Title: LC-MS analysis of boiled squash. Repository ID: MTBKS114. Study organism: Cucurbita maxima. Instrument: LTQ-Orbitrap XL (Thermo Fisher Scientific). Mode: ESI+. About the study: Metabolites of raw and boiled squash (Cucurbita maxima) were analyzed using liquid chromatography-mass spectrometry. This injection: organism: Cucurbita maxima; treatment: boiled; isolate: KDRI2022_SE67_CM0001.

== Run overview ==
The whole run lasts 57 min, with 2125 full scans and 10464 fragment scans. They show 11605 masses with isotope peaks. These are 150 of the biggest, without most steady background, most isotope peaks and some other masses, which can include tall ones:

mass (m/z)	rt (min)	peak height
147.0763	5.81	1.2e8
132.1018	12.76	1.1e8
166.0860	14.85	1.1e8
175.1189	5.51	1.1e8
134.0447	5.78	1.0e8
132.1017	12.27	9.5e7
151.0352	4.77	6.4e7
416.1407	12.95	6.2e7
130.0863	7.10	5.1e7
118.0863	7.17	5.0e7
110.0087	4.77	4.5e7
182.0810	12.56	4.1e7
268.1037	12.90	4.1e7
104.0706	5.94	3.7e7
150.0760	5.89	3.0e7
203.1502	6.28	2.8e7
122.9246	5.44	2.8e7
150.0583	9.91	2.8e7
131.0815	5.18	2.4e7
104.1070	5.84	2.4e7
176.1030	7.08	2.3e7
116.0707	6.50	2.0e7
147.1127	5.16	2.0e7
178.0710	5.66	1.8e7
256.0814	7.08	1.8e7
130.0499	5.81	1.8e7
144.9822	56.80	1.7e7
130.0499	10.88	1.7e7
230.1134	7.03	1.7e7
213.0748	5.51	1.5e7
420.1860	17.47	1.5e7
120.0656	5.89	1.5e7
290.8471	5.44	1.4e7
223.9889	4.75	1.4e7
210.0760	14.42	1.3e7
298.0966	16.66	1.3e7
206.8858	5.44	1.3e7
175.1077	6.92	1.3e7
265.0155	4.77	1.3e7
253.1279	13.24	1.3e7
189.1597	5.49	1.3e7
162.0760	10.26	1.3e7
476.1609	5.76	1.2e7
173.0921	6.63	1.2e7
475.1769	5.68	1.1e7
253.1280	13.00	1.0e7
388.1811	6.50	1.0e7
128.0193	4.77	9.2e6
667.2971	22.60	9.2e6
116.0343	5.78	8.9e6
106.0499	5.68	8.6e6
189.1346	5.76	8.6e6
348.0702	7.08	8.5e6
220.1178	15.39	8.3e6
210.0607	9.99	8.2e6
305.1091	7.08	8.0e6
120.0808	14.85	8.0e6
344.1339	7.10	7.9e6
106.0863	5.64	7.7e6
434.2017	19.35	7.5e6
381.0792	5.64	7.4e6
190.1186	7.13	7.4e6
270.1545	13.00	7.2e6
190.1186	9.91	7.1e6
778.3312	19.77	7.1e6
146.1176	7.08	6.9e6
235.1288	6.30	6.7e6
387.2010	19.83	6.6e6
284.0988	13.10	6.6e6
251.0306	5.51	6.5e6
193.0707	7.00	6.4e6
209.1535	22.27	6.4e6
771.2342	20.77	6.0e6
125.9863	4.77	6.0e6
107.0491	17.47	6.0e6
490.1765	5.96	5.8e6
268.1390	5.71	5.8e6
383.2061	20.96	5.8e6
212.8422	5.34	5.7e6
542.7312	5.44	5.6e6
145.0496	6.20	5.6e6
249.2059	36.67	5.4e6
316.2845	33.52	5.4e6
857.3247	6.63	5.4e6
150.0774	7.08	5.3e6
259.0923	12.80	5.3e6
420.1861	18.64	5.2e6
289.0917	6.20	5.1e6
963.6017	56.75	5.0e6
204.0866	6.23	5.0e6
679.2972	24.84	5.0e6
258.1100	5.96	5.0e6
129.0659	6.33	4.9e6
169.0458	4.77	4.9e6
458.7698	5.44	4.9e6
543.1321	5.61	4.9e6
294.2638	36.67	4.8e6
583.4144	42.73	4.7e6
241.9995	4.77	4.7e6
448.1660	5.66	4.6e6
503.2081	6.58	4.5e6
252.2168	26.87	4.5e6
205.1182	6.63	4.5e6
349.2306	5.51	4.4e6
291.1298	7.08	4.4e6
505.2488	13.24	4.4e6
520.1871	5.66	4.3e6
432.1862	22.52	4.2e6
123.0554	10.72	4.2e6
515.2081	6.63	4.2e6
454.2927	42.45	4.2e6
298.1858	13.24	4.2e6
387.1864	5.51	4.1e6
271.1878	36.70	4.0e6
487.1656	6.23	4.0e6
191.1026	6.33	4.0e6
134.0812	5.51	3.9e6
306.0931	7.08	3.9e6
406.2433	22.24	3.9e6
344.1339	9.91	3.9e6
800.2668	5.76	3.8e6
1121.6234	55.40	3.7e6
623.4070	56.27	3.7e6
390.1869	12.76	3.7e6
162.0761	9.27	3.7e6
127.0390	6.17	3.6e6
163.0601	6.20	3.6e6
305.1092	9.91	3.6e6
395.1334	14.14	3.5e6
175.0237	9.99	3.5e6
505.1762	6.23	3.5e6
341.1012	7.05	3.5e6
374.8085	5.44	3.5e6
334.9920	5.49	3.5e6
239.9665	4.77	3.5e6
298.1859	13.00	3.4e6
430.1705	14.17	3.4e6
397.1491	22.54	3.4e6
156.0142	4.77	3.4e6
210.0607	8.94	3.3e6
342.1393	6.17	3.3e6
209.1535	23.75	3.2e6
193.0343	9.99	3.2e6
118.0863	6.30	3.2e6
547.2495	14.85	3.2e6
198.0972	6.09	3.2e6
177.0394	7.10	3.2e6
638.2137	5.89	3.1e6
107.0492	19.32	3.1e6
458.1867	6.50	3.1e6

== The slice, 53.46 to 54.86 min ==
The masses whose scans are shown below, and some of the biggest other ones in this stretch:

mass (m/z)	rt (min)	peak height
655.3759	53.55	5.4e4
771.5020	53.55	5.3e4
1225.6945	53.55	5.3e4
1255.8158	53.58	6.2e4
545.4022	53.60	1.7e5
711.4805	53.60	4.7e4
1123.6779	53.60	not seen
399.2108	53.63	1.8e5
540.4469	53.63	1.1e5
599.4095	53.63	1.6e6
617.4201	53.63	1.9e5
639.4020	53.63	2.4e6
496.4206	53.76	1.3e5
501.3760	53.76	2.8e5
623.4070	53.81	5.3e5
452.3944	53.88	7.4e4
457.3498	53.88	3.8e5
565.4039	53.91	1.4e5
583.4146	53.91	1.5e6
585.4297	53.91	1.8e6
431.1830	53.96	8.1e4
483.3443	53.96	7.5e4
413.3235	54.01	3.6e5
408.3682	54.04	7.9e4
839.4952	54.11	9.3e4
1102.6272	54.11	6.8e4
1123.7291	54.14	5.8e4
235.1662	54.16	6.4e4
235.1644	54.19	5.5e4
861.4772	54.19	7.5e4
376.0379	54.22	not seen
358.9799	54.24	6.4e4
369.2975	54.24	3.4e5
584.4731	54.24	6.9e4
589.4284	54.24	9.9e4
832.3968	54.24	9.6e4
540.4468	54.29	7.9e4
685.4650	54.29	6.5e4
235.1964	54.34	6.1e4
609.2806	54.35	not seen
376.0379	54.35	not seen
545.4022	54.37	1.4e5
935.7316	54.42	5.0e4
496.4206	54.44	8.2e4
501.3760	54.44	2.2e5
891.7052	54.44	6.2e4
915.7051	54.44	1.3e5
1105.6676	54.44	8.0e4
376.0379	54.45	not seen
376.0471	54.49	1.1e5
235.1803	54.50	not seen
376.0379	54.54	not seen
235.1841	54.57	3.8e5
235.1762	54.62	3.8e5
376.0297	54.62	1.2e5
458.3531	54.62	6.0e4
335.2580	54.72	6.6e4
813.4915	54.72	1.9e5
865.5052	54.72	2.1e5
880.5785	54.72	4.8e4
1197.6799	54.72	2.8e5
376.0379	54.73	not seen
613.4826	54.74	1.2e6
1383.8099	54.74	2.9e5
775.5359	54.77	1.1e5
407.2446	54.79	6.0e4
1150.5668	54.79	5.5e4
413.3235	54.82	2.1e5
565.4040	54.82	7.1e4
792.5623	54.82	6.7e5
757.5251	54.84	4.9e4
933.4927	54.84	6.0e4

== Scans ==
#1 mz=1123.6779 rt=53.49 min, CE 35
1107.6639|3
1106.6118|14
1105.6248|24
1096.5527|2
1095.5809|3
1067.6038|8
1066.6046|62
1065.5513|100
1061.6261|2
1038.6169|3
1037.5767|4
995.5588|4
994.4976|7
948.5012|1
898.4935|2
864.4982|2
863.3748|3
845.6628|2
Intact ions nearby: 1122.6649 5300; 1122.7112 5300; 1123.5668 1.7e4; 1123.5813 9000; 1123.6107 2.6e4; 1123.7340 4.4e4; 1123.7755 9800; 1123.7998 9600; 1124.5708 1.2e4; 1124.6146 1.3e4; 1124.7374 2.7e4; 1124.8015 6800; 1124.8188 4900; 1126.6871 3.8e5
Best ion formula, uncertain: C60H92N8NaO11+. A better scan would help confirm this. Some main peaks are unassigned, so the spectrum may be mixed.

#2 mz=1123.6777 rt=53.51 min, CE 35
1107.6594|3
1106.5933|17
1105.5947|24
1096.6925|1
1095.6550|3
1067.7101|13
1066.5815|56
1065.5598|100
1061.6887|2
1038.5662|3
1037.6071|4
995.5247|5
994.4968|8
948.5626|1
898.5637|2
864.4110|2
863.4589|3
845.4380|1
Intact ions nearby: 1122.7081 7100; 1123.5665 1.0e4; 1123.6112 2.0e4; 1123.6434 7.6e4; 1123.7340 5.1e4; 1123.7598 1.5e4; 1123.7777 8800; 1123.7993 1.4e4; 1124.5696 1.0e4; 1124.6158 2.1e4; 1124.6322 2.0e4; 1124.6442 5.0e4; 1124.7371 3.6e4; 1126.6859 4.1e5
Best ion formula, uncertain: C60H92N8NaO11+. A better scan would help confirm this. Some main peaks are unassigned, so the spectrum may be mixed.

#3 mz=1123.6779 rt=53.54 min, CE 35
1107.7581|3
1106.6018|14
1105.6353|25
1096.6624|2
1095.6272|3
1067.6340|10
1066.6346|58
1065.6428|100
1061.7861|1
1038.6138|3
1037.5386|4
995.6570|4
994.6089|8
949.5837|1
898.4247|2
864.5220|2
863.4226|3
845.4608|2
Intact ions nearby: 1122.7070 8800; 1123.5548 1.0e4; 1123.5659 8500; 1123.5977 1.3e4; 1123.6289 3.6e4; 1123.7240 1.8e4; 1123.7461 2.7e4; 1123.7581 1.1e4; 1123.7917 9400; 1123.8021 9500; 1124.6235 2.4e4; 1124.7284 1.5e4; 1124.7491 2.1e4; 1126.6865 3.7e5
Best ion formula, uncertain: C60H92N8NaO11+.

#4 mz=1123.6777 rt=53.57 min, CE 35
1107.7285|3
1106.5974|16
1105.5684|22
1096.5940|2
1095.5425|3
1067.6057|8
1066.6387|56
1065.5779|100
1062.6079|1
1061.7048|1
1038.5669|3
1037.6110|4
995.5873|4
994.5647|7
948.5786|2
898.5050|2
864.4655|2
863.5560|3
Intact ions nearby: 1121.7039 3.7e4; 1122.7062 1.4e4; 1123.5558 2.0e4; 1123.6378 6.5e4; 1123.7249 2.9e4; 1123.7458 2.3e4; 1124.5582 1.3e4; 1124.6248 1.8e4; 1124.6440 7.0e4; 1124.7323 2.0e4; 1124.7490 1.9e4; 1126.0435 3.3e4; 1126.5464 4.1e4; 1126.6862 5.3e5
Best ion formula, uncertain: C60H92N8NaO11+. A better scan would help confirm this. Some main peaks are unassigned, so the spectrum may be mixed.

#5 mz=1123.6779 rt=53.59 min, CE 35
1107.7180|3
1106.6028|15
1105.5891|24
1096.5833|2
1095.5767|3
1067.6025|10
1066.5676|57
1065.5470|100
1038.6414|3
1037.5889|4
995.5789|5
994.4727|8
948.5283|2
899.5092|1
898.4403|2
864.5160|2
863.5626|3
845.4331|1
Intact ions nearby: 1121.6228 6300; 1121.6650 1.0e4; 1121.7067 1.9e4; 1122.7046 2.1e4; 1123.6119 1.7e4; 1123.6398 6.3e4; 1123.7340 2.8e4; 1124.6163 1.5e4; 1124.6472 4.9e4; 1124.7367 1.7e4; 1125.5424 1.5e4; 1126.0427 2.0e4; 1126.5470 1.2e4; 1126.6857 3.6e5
Best ion formula, uncertain: C60H92N8NaO11+. A better scan would help confirm this. Some main peaks are unassigned, so the spectrum may be mixed.

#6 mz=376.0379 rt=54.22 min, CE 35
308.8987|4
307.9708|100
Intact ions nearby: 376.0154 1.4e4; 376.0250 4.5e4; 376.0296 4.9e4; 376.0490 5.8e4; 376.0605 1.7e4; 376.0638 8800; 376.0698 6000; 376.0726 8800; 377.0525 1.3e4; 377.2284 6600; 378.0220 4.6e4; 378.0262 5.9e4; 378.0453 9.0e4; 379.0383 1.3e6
Ion formula C15H17Cl3N3O2+; adduct and structure open. A better scan would help confirm this. Some main peaks are unassigned, so the spectrum may be mixed.

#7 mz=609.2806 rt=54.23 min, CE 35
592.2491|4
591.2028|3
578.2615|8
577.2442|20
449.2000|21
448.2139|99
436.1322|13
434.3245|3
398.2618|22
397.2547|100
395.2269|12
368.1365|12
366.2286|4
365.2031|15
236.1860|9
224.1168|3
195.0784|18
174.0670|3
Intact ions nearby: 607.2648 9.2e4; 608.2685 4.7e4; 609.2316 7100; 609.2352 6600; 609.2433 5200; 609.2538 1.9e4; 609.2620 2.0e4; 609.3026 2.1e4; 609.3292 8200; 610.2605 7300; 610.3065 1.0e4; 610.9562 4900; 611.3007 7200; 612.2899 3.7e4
Best ion formula, uncertain: C33H41N2O9+. A better scan would help confirm this.

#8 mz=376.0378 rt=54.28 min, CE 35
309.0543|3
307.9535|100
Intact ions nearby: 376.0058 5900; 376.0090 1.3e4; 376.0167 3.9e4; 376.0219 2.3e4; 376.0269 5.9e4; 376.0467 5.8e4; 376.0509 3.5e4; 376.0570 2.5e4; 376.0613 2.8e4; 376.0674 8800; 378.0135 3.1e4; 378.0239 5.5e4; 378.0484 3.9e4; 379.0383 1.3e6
Best ion formula, uncertain: C15H17Cl3N3O2+. A better scan would help confirm this. Some main peaks are unassigned, so the spectrum may be mixed.

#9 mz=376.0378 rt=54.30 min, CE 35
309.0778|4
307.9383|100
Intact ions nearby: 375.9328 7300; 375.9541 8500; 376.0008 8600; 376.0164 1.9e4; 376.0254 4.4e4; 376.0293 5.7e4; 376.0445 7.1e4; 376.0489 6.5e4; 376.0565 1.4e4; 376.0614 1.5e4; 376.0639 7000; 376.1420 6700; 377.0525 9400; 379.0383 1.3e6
Ion formula C15H17Cl3N3O2+; adduct and structure open. A better scan would help confirm this. Some main peaks are unassigned, so the spectrum may be mixed.

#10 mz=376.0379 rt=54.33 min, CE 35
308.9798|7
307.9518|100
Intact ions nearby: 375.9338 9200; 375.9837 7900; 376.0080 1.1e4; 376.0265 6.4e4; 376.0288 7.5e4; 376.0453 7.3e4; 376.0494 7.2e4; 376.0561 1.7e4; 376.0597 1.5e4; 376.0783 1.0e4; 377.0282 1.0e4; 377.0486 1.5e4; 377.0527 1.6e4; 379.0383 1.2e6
Ion formula C15H17Cl3N3O2+; adduct and structure open. A better scan would help confirm this. Some main peaks are unassigned, so the spectrum may be mixed.

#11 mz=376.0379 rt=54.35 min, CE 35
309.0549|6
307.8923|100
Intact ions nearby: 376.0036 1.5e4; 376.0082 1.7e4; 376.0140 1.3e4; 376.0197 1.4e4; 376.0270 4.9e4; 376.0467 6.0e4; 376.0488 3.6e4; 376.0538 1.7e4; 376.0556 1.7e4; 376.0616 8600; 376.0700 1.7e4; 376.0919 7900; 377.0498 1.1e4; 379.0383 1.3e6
Ion formula C15H17Cl3N3O2+; adduct and structure open. A better scan would help confirm this. Some main peaks are unassigned, so the spectrum may be mixed.

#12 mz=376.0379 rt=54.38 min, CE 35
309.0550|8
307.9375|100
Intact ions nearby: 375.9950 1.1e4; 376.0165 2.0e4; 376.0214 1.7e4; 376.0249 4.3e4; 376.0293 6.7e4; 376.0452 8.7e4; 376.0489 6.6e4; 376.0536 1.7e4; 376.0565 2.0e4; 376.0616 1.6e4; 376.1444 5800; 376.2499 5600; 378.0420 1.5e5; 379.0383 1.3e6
Ion formula C15H17Cl3N3O2+; adduct and structure open. A better scan would help confirm this. Some main peaks are unassigned, so the spectrum may be mixed.

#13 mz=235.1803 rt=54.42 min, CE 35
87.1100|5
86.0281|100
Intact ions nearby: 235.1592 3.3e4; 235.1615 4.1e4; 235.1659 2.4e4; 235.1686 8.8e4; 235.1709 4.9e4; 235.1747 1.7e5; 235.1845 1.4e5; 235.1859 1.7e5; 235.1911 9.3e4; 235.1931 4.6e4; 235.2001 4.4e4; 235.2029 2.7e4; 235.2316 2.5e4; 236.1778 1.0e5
Best ion formula, uncertain: C14H23N2O+. Some main peaks are unassigned, so the spectrum may be mixed.

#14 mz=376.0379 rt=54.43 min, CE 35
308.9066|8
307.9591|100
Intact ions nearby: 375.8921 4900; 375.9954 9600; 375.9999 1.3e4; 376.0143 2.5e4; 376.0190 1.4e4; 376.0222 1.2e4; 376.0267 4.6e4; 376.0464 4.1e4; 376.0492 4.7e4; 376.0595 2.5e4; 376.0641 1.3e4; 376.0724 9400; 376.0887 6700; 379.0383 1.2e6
Ion formula C15H17Cl3N3O2+; adduct and structure open. A better scan would help confirm this. Some main peaks are unassigned, so the spectrum may be mixed.

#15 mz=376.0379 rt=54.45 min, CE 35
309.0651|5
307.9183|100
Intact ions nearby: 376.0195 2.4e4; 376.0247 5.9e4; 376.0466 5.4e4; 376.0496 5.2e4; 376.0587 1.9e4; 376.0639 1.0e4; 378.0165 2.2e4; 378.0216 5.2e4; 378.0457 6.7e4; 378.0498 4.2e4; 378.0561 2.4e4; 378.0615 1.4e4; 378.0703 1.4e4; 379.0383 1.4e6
Ion formula C15H17Cl3N3O2+; adduct and structure open. A better scan would help confirm this. Some main peaks are unassigned, so the spectrum may be mixed.

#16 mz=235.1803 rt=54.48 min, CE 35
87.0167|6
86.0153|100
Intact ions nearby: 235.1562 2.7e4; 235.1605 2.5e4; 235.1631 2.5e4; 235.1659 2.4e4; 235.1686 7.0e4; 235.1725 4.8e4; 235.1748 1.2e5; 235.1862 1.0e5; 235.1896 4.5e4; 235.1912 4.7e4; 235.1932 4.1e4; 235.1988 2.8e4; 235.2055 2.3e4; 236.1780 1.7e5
Best ion formula, uncertain: C14H23N2O+.

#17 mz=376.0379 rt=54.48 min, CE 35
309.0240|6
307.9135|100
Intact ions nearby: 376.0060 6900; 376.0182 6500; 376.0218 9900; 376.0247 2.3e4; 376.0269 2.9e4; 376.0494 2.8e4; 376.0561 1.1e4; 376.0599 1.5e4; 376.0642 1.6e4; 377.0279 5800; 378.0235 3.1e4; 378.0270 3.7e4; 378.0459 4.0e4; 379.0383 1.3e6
Ion formula C15H17Cl3N3O2+; adduct and structure open. A better scan would help confirm this. Some main peaks are unassigned, so the spectrum may be mixed.

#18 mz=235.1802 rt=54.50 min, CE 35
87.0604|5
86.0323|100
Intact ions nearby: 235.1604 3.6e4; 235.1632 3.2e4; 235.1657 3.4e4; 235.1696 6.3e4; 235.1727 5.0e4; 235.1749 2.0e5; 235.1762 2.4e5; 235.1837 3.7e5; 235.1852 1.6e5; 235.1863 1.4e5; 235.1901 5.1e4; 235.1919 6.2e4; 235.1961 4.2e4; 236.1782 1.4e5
Best ion formula, uncertain: C14H23N2O+. Some main peaks are unassigned, so the spectrum may be mixed.

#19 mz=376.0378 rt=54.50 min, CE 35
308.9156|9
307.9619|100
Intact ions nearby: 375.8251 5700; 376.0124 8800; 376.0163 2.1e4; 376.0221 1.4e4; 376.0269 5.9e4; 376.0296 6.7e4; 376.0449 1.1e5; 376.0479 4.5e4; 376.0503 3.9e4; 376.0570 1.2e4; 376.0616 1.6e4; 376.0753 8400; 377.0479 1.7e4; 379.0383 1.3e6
Ion formula C15H17Cl3N3O2+; adduct and structure open. A better scan would help confirm this. Some main peaks are unassigned, so the spectrum may be mixed.

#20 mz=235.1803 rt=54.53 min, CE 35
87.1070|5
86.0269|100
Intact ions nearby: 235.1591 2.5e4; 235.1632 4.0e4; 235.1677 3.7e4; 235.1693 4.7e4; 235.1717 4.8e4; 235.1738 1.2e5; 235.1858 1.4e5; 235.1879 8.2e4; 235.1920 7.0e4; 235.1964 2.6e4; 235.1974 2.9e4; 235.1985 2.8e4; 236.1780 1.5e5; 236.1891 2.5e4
Best ion formula, uncertain: C14H23N2O+. Some main peaks are unassigned, so the spectrum may be mixed.

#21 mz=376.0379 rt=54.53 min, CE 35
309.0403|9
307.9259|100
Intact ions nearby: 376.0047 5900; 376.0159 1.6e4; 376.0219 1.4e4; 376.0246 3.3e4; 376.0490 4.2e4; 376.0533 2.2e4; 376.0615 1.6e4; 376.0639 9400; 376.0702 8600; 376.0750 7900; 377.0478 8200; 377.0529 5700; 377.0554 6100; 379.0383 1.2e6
Ion formula C15H17Cl3N3O2+; adduct and structure open. A better scan would help confirm this. Some main peaks are unassigned, so the spectrum may be mixed.

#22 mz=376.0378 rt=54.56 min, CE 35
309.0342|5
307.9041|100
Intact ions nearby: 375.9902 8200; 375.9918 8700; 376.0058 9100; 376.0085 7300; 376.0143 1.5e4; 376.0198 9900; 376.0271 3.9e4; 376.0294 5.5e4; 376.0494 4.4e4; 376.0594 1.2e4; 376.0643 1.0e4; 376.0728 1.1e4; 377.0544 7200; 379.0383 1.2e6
Ion formula C15H17Cl3N3O2+; adduct and structure open. A better scan would help confirm this. Some main peaks are unassigned, so the spectrum may be mixed.

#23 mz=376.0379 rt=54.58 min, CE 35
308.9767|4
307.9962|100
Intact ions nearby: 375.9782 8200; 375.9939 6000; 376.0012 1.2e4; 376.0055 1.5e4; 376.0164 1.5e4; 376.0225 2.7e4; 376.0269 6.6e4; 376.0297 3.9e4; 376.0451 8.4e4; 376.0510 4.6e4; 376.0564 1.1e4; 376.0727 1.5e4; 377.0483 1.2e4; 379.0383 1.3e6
Best ion formula, uncertain: C15H17Cl3N3O2+. Some main peaks are unassigned, so the spectrum may be mixed.

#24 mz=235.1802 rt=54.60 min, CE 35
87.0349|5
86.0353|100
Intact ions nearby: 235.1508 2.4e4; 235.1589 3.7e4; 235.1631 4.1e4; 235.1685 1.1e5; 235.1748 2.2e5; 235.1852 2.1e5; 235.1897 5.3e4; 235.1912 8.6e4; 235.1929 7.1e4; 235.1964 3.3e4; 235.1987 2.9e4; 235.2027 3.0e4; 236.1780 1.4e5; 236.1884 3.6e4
Best ion formula, uncertain: C14H23N2O+. Some main peaks are unassigned, so the spectrum may be mixed.

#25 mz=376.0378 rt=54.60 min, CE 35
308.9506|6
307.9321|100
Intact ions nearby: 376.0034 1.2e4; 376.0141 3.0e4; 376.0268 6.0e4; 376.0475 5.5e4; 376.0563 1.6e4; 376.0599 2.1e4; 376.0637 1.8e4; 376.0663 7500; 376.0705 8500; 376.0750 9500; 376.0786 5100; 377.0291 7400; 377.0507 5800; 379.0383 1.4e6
Ion formula C15H17Cl3N3O2+; adduct and structure open. A better scan would help confirm this. Some main peaks are unassigned, so the spectrum may be mixed.

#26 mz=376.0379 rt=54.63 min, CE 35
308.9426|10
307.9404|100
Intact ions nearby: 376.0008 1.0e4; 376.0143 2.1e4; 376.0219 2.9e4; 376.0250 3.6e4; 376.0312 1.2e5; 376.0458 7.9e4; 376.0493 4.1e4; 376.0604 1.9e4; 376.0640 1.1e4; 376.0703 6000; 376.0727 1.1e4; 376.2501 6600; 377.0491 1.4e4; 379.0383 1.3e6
Ion formula C15H17Cl3N3O2+; adduct and structure open. A better scan would help confirm this. Some main peaks are unassigned, so the spectrum may be mixed.

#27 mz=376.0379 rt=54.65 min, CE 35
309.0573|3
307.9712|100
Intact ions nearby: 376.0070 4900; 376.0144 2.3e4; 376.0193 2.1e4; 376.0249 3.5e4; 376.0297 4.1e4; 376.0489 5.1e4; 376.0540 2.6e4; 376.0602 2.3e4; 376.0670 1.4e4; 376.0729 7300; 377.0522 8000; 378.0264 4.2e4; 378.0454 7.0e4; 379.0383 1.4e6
Ion formula C15H17Cl3N3O2+; adduct and structure open. A better scan would help confirm this. Some main peaks are unassigned, so the spectrum may be mixed.

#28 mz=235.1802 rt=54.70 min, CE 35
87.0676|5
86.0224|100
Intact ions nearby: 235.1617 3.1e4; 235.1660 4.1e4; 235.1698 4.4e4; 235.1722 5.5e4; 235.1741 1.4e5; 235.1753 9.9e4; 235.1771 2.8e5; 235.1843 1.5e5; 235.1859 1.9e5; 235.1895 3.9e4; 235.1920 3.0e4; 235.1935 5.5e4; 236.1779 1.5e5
Best ion formula, uncertain: C14H23N2O+. Some main peaks are unassigned, so the spectrum may be mixed.

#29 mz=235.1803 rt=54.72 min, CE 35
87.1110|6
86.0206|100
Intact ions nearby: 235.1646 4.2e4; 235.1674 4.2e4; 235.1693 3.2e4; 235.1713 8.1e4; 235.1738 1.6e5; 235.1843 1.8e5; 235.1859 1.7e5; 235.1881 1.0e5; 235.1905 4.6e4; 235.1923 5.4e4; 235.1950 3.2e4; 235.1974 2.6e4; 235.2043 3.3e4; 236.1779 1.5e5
Best ion formula, uncertain: C14H23N2O+. Some main peaks are unassigned, so the spectrum may be mixed.

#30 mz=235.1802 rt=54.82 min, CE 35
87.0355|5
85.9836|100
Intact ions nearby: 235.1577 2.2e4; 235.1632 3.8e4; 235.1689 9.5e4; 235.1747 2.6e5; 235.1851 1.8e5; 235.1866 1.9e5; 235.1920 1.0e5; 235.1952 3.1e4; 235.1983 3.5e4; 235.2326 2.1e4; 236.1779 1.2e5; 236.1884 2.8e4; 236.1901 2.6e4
Best ion formula, uncertain: C14H23N2O+. Some main peaks are unassigned, so the spectrum may be mixed.

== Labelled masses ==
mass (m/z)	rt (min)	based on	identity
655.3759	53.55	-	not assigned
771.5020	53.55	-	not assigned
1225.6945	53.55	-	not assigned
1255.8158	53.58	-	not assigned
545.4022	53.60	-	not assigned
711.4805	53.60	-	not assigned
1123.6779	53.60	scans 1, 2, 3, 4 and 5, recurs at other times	tentatively C60H92N8NaO11+ (the spectrum may be mixed) (not in the survey scan, so doubtful) (perhaps background, or a peak's tail)
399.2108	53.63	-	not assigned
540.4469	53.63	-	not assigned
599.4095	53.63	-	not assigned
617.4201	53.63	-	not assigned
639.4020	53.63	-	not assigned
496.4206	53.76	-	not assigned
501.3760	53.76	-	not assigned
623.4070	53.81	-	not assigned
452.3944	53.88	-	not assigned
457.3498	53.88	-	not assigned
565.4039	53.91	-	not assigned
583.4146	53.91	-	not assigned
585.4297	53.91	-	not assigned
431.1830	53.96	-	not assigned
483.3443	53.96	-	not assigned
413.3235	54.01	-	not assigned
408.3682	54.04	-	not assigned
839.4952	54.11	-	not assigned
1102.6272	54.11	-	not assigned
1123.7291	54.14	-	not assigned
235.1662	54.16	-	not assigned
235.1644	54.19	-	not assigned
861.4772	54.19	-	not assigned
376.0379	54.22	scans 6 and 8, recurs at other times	probably C15H17Cl3N3O2+ (the spectrum may be mixed) (not in the survey scan, so doubtful) (perhaps background, or a peak's tail)
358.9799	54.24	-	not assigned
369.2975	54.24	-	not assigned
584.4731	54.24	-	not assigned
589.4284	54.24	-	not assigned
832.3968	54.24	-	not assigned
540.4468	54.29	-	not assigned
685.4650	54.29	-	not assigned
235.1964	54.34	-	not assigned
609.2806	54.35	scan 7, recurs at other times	tentatively C33H41N2O9+ (not in the survey scan, so doubtful) (perhaps background, or a peak's tail)
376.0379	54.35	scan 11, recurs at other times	probably C15H17Cl3N3O2+ (the spectrum may be mixed) (not in the survey scan, so doubtful) (perhaps background, or a peak's tail)
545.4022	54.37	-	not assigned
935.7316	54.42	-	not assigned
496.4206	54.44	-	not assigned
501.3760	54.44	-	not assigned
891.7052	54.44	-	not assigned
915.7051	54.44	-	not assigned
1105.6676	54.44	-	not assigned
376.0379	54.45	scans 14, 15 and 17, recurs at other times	probably C15H17Cl3N3O2+ (the spectrum may be mixed) (not in the survey scan, so doubtful) (perhaps background, or a peak's tail)
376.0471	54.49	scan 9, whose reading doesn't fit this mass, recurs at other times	not assigned (perhaps background, or a peak's tail)
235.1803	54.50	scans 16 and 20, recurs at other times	tentatively C14H23N2O+ (not in the survey scan, so doubtful) (perhaps background, or a peak's tail)
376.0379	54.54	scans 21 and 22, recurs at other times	probably C15H17Cl3N3O2+ (the spectrum may be mixed) (not in the survey scan, so doubtful) (perhaps background, or a peak's tail)
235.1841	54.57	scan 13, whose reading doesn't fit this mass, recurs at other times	not assigned (perhaps background, or a peak's tail)
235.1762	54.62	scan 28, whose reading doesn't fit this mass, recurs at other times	not assigned (perhaps background, or a peak's tail)
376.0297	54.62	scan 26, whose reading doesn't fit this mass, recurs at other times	not assigned (perhaps background, or a peak's tail)
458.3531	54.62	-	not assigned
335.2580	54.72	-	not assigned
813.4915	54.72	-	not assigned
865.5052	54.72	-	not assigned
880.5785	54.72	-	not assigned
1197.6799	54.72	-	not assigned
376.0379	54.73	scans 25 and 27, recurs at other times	probably C15H17Cl3N3O2+ (the spectrum may be mixed) (not in the survey scan, so doubtful) (perhaps background, or a peak's tail)
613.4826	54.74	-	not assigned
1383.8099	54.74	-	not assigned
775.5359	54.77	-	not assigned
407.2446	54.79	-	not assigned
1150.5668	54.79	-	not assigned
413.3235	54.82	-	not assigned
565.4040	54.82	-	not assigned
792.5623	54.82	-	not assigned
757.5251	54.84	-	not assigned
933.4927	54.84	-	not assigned